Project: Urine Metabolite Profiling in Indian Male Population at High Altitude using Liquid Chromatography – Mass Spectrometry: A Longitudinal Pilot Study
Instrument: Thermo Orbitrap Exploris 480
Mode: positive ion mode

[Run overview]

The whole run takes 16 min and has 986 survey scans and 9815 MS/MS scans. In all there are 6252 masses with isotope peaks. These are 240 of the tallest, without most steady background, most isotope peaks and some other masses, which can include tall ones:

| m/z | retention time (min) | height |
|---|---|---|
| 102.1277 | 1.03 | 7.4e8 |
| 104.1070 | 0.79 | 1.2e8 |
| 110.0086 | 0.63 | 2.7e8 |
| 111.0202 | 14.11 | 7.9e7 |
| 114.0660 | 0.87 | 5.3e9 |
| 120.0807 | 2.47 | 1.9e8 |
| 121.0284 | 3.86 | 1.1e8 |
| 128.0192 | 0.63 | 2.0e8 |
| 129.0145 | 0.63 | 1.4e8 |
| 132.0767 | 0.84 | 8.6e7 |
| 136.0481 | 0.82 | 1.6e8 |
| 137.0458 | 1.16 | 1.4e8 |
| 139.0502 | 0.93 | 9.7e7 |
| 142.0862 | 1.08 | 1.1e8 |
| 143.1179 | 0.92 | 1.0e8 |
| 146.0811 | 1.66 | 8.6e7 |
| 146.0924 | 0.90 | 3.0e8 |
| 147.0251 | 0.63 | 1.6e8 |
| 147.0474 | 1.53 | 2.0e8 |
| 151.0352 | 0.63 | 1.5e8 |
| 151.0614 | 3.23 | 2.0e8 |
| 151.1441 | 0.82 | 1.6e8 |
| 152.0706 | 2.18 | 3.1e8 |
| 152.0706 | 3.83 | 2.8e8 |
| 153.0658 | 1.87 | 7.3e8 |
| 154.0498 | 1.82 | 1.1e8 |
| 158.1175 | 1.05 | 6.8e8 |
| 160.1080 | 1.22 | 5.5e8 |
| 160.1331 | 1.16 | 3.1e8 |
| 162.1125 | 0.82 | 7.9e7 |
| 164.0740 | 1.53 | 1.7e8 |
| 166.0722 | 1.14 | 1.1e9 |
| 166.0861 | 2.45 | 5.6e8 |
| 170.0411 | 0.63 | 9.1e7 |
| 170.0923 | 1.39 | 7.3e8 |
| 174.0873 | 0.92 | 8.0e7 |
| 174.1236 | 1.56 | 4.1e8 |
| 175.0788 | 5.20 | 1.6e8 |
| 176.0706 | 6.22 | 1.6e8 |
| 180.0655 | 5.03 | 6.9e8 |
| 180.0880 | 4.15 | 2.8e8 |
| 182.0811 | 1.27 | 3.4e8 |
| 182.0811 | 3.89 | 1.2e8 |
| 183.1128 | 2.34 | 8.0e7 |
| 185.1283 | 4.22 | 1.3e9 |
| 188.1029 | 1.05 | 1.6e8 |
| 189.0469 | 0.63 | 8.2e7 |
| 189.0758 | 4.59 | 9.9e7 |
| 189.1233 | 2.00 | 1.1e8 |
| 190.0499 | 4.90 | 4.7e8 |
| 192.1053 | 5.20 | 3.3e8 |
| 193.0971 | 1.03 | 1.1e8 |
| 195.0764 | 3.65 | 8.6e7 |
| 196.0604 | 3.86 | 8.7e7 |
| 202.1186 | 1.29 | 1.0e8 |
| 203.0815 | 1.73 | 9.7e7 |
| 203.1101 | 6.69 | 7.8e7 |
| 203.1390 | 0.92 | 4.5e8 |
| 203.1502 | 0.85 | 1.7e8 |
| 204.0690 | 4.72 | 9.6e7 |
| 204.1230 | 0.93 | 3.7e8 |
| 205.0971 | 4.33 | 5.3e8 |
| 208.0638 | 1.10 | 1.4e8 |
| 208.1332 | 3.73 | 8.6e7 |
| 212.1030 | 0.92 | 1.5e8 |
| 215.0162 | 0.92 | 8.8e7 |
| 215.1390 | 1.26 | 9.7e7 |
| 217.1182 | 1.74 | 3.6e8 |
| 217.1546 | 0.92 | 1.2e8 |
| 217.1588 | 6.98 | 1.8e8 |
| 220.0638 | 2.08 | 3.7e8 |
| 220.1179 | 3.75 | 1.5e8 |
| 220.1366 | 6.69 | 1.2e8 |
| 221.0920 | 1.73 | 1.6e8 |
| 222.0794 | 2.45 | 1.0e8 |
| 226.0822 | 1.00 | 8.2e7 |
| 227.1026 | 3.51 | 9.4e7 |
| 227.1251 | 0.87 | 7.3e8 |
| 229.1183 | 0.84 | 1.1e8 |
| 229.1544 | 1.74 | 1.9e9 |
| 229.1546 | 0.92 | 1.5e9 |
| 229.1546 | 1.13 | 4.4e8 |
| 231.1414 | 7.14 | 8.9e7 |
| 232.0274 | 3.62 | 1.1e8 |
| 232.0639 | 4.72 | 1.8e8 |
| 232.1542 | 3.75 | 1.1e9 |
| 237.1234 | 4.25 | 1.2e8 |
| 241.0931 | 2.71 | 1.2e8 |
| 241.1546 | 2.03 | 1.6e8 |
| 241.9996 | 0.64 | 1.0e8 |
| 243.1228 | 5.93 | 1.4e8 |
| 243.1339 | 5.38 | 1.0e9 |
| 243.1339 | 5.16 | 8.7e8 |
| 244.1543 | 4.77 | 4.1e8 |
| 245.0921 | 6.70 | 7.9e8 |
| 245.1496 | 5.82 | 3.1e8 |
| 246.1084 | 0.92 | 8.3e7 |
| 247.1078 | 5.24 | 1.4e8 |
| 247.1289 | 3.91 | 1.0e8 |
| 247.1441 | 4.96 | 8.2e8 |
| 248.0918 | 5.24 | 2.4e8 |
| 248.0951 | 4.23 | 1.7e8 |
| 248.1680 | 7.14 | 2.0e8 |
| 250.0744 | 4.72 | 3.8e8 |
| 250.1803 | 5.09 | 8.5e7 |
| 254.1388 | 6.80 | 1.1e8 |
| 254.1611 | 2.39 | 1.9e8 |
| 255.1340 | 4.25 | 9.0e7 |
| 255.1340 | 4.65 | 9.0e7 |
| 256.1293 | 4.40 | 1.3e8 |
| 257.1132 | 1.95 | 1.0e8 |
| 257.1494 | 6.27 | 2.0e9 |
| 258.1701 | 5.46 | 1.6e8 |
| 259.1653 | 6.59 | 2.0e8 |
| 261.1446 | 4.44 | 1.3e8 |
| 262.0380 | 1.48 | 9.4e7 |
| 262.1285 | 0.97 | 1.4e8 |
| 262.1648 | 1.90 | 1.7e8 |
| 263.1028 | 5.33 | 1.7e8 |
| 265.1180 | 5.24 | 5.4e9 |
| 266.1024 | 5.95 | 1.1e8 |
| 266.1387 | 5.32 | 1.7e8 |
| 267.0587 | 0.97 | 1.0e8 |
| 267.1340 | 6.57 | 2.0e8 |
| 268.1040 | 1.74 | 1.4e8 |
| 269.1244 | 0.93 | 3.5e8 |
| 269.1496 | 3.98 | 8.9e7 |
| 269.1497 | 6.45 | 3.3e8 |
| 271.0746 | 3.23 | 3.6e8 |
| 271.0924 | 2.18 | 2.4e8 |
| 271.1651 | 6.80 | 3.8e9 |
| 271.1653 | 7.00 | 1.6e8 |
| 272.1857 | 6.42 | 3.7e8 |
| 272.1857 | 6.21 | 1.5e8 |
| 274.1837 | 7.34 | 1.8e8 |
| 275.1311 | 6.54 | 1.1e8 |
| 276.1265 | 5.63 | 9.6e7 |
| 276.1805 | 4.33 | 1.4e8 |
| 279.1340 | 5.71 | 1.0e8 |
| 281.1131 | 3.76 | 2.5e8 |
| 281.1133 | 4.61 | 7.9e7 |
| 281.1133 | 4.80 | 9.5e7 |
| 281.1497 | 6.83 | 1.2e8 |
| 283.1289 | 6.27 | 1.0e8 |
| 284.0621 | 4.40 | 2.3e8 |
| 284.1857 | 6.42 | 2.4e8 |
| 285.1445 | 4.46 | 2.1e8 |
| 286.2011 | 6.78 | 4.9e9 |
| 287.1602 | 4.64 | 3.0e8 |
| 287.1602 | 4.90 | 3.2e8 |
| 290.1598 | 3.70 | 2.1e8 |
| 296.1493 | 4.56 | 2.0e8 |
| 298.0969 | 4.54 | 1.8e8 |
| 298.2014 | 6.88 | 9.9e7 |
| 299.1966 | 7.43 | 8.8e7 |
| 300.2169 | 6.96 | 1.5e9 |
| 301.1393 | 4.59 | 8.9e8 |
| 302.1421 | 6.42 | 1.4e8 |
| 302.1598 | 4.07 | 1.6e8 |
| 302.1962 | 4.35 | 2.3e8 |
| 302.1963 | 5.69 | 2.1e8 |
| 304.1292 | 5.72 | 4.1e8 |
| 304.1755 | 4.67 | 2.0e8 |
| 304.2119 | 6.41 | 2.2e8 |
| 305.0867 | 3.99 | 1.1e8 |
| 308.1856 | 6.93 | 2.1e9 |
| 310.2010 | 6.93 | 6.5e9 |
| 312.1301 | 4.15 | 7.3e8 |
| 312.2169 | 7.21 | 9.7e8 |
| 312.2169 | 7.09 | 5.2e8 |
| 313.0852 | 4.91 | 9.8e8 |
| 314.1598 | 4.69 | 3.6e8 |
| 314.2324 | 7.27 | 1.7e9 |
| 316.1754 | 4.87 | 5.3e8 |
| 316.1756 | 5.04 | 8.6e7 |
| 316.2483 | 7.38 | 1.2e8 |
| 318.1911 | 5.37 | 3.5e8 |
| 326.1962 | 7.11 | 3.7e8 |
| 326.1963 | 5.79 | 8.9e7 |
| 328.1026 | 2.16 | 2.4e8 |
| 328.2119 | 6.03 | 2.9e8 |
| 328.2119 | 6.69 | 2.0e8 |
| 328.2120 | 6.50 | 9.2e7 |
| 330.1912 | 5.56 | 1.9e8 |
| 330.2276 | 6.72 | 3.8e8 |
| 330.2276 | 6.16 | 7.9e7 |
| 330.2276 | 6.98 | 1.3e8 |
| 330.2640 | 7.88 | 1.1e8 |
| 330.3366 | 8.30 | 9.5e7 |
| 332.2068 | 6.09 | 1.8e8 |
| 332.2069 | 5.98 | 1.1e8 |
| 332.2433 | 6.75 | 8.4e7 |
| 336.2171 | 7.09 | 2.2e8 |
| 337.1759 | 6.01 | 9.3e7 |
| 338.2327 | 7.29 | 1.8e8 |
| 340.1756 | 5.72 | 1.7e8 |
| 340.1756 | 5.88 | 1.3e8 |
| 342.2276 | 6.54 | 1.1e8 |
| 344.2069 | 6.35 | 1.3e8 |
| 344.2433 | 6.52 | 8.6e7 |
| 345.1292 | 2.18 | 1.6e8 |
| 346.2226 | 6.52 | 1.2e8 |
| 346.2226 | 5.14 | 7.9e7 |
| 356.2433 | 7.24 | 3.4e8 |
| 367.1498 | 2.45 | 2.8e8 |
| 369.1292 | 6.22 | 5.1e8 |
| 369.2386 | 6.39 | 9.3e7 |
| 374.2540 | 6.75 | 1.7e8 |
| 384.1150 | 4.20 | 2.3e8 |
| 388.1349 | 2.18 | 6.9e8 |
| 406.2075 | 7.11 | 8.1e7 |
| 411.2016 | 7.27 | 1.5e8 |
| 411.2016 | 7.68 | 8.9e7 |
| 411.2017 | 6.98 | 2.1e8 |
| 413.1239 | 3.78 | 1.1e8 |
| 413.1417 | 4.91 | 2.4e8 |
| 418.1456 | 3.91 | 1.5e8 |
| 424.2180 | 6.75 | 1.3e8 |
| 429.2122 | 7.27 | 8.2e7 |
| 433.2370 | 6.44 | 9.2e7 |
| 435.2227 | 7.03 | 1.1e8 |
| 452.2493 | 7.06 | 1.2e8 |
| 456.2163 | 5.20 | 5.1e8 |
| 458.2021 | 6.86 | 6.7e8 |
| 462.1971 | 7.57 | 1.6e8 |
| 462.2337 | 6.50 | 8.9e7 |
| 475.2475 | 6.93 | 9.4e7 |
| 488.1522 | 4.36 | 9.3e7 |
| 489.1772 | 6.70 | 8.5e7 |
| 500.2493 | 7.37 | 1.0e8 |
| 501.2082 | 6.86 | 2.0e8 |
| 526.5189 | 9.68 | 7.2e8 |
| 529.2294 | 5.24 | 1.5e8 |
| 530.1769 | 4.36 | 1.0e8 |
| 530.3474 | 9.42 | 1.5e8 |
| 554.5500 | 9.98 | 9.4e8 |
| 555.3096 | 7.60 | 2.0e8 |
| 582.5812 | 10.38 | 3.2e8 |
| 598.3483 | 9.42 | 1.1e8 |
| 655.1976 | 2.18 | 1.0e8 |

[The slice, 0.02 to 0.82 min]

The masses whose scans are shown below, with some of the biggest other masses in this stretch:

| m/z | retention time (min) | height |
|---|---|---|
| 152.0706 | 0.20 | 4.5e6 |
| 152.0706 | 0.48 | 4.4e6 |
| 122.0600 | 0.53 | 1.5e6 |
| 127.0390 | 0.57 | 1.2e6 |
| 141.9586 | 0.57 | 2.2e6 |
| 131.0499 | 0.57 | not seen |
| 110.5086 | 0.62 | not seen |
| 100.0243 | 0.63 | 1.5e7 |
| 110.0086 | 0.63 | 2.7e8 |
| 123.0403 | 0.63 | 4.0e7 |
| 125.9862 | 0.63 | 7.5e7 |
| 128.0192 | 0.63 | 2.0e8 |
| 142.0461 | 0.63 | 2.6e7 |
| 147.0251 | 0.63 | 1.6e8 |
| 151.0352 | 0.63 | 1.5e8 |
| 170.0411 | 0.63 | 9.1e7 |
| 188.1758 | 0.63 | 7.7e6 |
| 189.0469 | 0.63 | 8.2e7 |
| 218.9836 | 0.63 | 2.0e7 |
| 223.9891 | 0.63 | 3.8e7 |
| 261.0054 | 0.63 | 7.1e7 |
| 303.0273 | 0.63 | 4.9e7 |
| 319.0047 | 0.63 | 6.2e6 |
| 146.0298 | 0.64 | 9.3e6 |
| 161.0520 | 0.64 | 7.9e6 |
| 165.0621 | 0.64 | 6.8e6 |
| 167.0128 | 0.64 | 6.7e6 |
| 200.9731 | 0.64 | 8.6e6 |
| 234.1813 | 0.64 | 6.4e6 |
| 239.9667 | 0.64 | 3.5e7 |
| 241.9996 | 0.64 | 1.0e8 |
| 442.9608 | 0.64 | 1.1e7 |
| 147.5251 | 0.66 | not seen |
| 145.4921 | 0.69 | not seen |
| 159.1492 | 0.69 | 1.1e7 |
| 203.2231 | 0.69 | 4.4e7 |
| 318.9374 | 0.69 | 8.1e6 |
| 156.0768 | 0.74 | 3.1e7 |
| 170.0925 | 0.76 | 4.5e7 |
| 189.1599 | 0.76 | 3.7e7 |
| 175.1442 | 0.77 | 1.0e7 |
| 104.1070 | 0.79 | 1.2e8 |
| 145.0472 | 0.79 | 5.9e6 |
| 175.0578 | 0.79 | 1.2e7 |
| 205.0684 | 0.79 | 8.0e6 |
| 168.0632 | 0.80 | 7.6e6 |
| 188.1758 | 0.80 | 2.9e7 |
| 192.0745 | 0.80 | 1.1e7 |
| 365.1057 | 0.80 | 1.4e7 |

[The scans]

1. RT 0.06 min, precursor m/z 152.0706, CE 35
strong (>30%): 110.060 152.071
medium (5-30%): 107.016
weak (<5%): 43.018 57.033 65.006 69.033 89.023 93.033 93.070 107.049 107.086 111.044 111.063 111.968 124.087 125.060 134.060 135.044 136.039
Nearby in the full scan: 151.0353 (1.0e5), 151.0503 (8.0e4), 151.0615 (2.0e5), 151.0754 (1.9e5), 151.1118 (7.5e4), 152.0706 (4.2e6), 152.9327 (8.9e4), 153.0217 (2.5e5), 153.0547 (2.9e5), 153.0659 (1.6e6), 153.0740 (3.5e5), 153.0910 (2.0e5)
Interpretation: Ion formula C8H10NO2+; adduct and structure open.
Fragment ions: 93.033 C6H5O+ (loss of C2H5NO); 107.049 C7H7O+ (loss of CH3NO); 110.060 C6H8NO+ (loss of C2H2O); 111.044 C6H7O2+ (loss of C2H3N); 125.060 C7H9O2+ (loss of HCN); 136.039 C7H6NO2+ (loss of CH4); 152.071 C8H10NO2+ precursor

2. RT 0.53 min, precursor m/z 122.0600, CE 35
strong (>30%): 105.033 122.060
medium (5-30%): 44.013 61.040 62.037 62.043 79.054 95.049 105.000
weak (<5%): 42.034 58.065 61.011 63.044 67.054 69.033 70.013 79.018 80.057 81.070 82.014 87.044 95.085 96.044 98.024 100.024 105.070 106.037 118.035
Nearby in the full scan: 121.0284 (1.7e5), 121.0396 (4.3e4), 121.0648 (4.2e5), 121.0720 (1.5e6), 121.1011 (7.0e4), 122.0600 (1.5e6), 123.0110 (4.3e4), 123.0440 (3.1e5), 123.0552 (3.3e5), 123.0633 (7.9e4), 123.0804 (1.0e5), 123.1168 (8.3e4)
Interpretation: [M+H]+ of C7H7NO, probably Benzamide, NC(=O)c1ccccc1. Likely class: Benzene and substituted derivatives.
Fragment ions: 44.013 CH2NO+ (loss of C6H6); 79.018 C5H3O+ (loss of C2H5N); 79.054 C6H7+ (loss of HNCO); 95.049 C6H7O+ (loss of HCN); 105.033 C7H5O+ benzoyl; 122.060 C7H8NO+ precursor
Structure candidates for C7H7NO [M+H]+, most likely first: Benzamide, NC(=O)c1ccccc1, p=0.82; none of these, p=0.18

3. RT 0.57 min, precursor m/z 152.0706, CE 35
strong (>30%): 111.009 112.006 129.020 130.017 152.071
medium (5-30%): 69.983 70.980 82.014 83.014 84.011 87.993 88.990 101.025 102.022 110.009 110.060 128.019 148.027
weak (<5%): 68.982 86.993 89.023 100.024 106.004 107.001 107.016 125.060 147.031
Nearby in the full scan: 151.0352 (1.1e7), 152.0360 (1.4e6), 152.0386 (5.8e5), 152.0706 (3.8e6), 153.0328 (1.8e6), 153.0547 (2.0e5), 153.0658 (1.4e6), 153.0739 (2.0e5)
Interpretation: Likely formula C8H9NO2 ([M+H]+, ion C8H10NO2+). Some main peaks are unassigned, so the spectrum may be mixed.

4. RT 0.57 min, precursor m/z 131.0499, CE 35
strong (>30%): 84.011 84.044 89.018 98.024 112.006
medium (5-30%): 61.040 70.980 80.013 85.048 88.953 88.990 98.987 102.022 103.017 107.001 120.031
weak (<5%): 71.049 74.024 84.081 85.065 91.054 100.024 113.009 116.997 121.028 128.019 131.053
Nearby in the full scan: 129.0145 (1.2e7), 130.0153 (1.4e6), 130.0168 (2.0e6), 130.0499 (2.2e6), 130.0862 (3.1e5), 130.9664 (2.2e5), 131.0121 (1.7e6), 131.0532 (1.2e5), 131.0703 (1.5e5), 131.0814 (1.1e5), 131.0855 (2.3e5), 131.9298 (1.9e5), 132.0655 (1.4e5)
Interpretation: Formula: undetermined. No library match.

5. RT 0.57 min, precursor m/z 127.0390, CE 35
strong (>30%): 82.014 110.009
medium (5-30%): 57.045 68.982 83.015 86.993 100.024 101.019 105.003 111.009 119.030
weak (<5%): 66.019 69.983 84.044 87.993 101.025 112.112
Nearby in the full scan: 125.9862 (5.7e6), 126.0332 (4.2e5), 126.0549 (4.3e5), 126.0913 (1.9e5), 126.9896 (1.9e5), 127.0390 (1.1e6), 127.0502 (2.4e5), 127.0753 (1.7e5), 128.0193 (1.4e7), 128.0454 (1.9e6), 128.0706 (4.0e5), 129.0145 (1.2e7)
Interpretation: Best ion formula, uncertain: C6H7O3+. This spectrum alone may not be enough to confirm it. Some main peaks are unassigned, so the spectrum may be mixed.

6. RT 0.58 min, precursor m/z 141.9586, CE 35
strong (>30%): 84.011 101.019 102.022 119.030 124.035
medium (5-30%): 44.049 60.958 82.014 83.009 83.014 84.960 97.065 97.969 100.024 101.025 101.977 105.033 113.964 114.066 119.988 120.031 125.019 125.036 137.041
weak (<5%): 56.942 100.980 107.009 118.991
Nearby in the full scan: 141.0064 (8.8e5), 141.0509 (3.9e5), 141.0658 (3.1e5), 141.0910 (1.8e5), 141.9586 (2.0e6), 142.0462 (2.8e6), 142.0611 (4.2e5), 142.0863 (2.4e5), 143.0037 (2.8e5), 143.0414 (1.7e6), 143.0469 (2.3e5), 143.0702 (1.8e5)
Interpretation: Formula: undetermined. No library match. The spectrum may be mixed.

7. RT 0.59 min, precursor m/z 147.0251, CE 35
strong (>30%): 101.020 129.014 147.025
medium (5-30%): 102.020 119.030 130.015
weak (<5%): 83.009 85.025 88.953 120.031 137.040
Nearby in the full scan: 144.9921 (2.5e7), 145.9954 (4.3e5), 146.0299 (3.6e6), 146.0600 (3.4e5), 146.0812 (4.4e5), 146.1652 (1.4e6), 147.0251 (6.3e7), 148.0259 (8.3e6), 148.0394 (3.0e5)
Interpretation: Neutral losses: H2O to 129.014, CO to 119.030, CH2O2 to 101.020. Formula: undetermined. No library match.

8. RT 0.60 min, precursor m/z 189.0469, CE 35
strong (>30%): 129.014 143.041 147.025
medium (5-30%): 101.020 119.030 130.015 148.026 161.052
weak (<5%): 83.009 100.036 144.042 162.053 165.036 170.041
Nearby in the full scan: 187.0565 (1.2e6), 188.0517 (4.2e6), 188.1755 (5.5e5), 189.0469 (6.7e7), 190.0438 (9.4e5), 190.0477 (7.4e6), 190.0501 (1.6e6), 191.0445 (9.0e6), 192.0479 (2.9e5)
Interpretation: Likely magnesium adduct ion: MgC3H9N4O4+.

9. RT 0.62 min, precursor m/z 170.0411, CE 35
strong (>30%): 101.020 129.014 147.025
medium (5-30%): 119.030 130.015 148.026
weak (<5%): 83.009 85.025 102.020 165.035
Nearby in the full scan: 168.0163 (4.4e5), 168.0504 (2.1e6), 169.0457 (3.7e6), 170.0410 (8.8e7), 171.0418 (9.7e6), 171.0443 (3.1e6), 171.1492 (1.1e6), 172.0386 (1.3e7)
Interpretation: Likely magnesium adduct ion: MgC4H8N3O3+.

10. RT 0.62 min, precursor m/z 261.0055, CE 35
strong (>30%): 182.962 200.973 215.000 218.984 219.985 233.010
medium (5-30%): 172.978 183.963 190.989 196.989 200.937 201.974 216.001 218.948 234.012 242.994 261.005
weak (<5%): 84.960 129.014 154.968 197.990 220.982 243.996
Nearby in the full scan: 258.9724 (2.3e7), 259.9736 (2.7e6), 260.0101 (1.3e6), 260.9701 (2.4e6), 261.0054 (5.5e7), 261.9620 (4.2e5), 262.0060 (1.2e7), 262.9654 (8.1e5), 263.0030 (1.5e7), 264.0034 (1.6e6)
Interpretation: Likely inorganic or metal-containing ion. This scan alone may not settle the call.

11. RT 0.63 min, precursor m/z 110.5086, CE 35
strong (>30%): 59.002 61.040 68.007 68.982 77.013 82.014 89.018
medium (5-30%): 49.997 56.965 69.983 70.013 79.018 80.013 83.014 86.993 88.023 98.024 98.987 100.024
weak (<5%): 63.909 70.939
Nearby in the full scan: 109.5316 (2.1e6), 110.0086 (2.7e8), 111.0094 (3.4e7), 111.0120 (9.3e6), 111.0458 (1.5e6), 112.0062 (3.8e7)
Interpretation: Formula: undetermined. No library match.

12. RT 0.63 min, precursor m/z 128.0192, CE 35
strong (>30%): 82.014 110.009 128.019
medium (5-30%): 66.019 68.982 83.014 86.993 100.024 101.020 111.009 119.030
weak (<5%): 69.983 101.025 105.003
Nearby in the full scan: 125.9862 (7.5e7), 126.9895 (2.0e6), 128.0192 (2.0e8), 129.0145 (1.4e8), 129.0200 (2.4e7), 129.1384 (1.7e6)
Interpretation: Likely magnesium adduct ion: MgC3H6NO3+.

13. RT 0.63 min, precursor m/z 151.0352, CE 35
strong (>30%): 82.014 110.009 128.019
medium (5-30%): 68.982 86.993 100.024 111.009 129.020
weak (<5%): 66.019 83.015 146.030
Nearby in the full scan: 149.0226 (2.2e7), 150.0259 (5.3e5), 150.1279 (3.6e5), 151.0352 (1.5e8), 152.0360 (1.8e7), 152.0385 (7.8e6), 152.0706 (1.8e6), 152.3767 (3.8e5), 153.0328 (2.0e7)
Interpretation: Likely magnesium adduct ion: MgC5H7N2O2+. This scan alone may not settle the call.

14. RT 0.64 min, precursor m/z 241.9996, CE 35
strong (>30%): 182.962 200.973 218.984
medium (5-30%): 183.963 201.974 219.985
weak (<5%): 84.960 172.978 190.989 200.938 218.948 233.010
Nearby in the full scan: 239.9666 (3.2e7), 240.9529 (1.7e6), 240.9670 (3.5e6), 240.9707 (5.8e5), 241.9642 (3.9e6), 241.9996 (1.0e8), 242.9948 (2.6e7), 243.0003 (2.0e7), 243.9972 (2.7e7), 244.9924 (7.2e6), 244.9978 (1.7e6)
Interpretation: Likely inorganic or metal-containing ion.

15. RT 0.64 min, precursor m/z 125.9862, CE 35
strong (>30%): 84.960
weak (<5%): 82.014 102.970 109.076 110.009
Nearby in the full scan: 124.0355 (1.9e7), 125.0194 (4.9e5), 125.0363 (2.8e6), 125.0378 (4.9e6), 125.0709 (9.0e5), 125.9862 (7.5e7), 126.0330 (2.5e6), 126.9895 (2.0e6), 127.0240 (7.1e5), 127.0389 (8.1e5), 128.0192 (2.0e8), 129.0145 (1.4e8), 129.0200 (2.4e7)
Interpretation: Likely inorganic or metal-containing ion. This scan alone may not settle the call.

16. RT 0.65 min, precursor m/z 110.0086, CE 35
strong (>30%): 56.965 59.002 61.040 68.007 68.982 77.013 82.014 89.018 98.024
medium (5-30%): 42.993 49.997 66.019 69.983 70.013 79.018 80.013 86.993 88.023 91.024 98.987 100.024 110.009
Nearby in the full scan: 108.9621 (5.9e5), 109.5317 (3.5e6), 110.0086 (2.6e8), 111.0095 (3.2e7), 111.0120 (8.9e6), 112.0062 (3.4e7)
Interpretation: Neutral losses: CO to 82.014. Formula: undetermined. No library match.

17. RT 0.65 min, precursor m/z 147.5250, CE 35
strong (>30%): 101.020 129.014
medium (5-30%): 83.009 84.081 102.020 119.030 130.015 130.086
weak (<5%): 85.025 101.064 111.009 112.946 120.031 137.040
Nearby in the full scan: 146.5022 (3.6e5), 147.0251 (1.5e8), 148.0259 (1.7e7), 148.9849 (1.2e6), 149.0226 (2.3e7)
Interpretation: Formula: undetermined. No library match.

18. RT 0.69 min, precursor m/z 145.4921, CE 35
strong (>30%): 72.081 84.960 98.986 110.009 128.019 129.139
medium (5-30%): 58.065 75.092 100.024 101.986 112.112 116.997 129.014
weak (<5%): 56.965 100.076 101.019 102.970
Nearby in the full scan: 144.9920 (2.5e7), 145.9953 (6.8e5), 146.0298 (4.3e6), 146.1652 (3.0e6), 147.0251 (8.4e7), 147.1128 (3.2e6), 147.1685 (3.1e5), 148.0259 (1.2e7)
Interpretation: Formula: undetermined. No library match.

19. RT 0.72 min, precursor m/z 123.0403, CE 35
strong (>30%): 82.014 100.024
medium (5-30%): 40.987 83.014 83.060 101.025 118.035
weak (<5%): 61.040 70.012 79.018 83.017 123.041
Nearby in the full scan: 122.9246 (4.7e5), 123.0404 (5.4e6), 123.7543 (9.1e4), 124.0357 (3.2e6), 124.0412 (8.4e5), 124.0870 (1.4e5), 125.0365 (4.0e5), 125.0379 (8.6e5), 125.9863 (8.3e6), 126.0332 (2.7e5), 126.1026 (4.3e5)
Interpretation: Likely magnesium adduct ion: MgC4H7N2O+.

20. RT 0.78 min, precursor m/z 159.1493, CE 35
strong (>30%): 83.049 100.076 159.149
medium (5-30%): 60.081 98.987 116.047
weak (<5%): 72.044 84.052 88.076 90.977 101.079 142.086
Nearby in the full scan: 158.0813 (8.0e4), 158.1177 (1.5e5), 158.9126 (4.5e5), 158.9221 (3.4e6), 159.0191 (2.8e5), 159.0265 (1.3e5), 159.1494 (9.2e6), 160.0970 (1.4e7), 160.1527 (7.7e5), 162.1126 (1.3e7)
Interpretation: Ion formula C8H19N2O+; adduct and structure open.
Fragment ions: 60.081 C3H10N+ (loss of C5H9NO); 83.049 C5H7O+; 100.076 C5H10NO+ (loss of C3H9N); 159.149 C8H19N2O+ precursor
Structure candidates for C8H19N2O [M]+, most likely first: (5-amino-5-oxopentyl)-trimethylazanium, C[N+](C)(C)CCCCC(N)=O, p=0.16; CC(CC(N)=O)C[N+](C)(C)C (in silico), p=0.15; (5-amino-5-oxopentan-2-yl)-trimethylazanium, CC(CCC(N)=O)[N+](C)(C)C, p=0.09; none of these, p=0.60

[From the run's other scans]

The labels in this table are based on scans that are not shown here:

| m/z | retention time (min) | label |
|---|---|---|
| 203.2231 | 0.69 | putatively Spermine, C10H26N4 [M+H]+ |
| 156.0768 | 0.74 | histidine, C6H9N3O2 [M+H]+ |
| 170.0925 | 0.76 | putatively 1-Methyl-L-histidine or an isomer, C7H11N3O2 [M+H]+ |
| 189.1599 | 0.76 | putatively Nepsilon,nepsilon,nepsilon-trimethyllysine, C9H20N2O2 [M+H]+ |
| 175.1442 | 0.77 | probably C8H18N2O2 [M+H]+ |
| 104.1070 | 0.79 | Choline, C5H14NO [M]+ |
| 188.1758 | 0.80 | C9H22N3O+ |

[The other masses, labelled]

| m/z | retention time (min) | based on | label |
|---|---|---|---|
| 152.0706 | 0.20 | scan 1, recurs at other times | C8H10NO2+ (perhaps background, or a peak's tail) |
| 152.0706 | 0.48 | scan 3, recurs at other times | probably C8H9NO2 [M+H]+ (the spectrum may be mixed) (perhaps background, or a peak's tail) |
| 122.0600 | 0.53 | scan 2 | likely Benzamide, C7H7NO [M+H]+ |
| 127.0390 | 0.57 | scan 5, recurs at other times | tentatively C6H7O3+ (the spectrum may be mixed) (perhaps background, or a peak's tail) |
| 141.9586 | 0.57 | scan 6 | unknown |
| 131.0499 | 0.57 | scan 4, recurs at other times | unknown (perhaps background, or a peak's tail) |
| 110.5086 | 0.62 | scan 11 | unknown |
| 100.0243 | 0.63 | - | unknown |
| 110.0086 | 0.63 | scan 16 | unknown |
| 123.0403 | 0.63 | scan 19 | probably a magnesium adduct ion |
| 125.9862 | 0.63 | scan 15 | probably an inorganic or metal-containing ion |
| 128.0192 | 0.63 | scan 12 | probably a magnesium adduct ion |
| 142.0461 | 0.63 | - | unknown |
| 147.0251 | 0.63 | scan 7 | unknown |
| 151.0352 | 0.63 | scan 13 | probably a magnesium adduct ion |
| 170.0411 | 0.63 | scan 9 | probably a magnesium adduct ion |
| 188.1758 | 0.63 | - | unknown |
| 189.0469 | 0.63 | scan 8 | probably a magnesium adduct ion |
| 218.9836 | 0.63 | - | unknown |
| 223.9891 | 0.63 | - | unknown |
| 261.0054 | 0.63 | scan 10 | probably an inorganic or metal-containing ion |
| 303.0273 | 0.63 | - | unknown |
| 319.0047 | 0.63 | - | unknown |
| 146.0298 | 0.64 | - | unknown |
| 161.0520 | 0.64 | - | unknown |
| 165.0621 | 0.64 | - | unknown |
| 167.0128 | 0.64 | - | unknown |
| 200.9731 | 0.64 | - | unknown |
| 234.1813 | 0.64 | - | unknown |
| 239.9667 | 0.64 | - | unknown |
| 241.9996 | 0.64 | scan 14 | probably an inorganic or metal-containing ion |
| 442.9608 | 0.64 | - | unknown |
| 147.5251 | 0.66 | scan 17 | unknown |
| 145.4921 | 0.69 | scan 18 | unknown |
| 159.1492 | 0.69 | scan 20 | C8H19N2O+ |
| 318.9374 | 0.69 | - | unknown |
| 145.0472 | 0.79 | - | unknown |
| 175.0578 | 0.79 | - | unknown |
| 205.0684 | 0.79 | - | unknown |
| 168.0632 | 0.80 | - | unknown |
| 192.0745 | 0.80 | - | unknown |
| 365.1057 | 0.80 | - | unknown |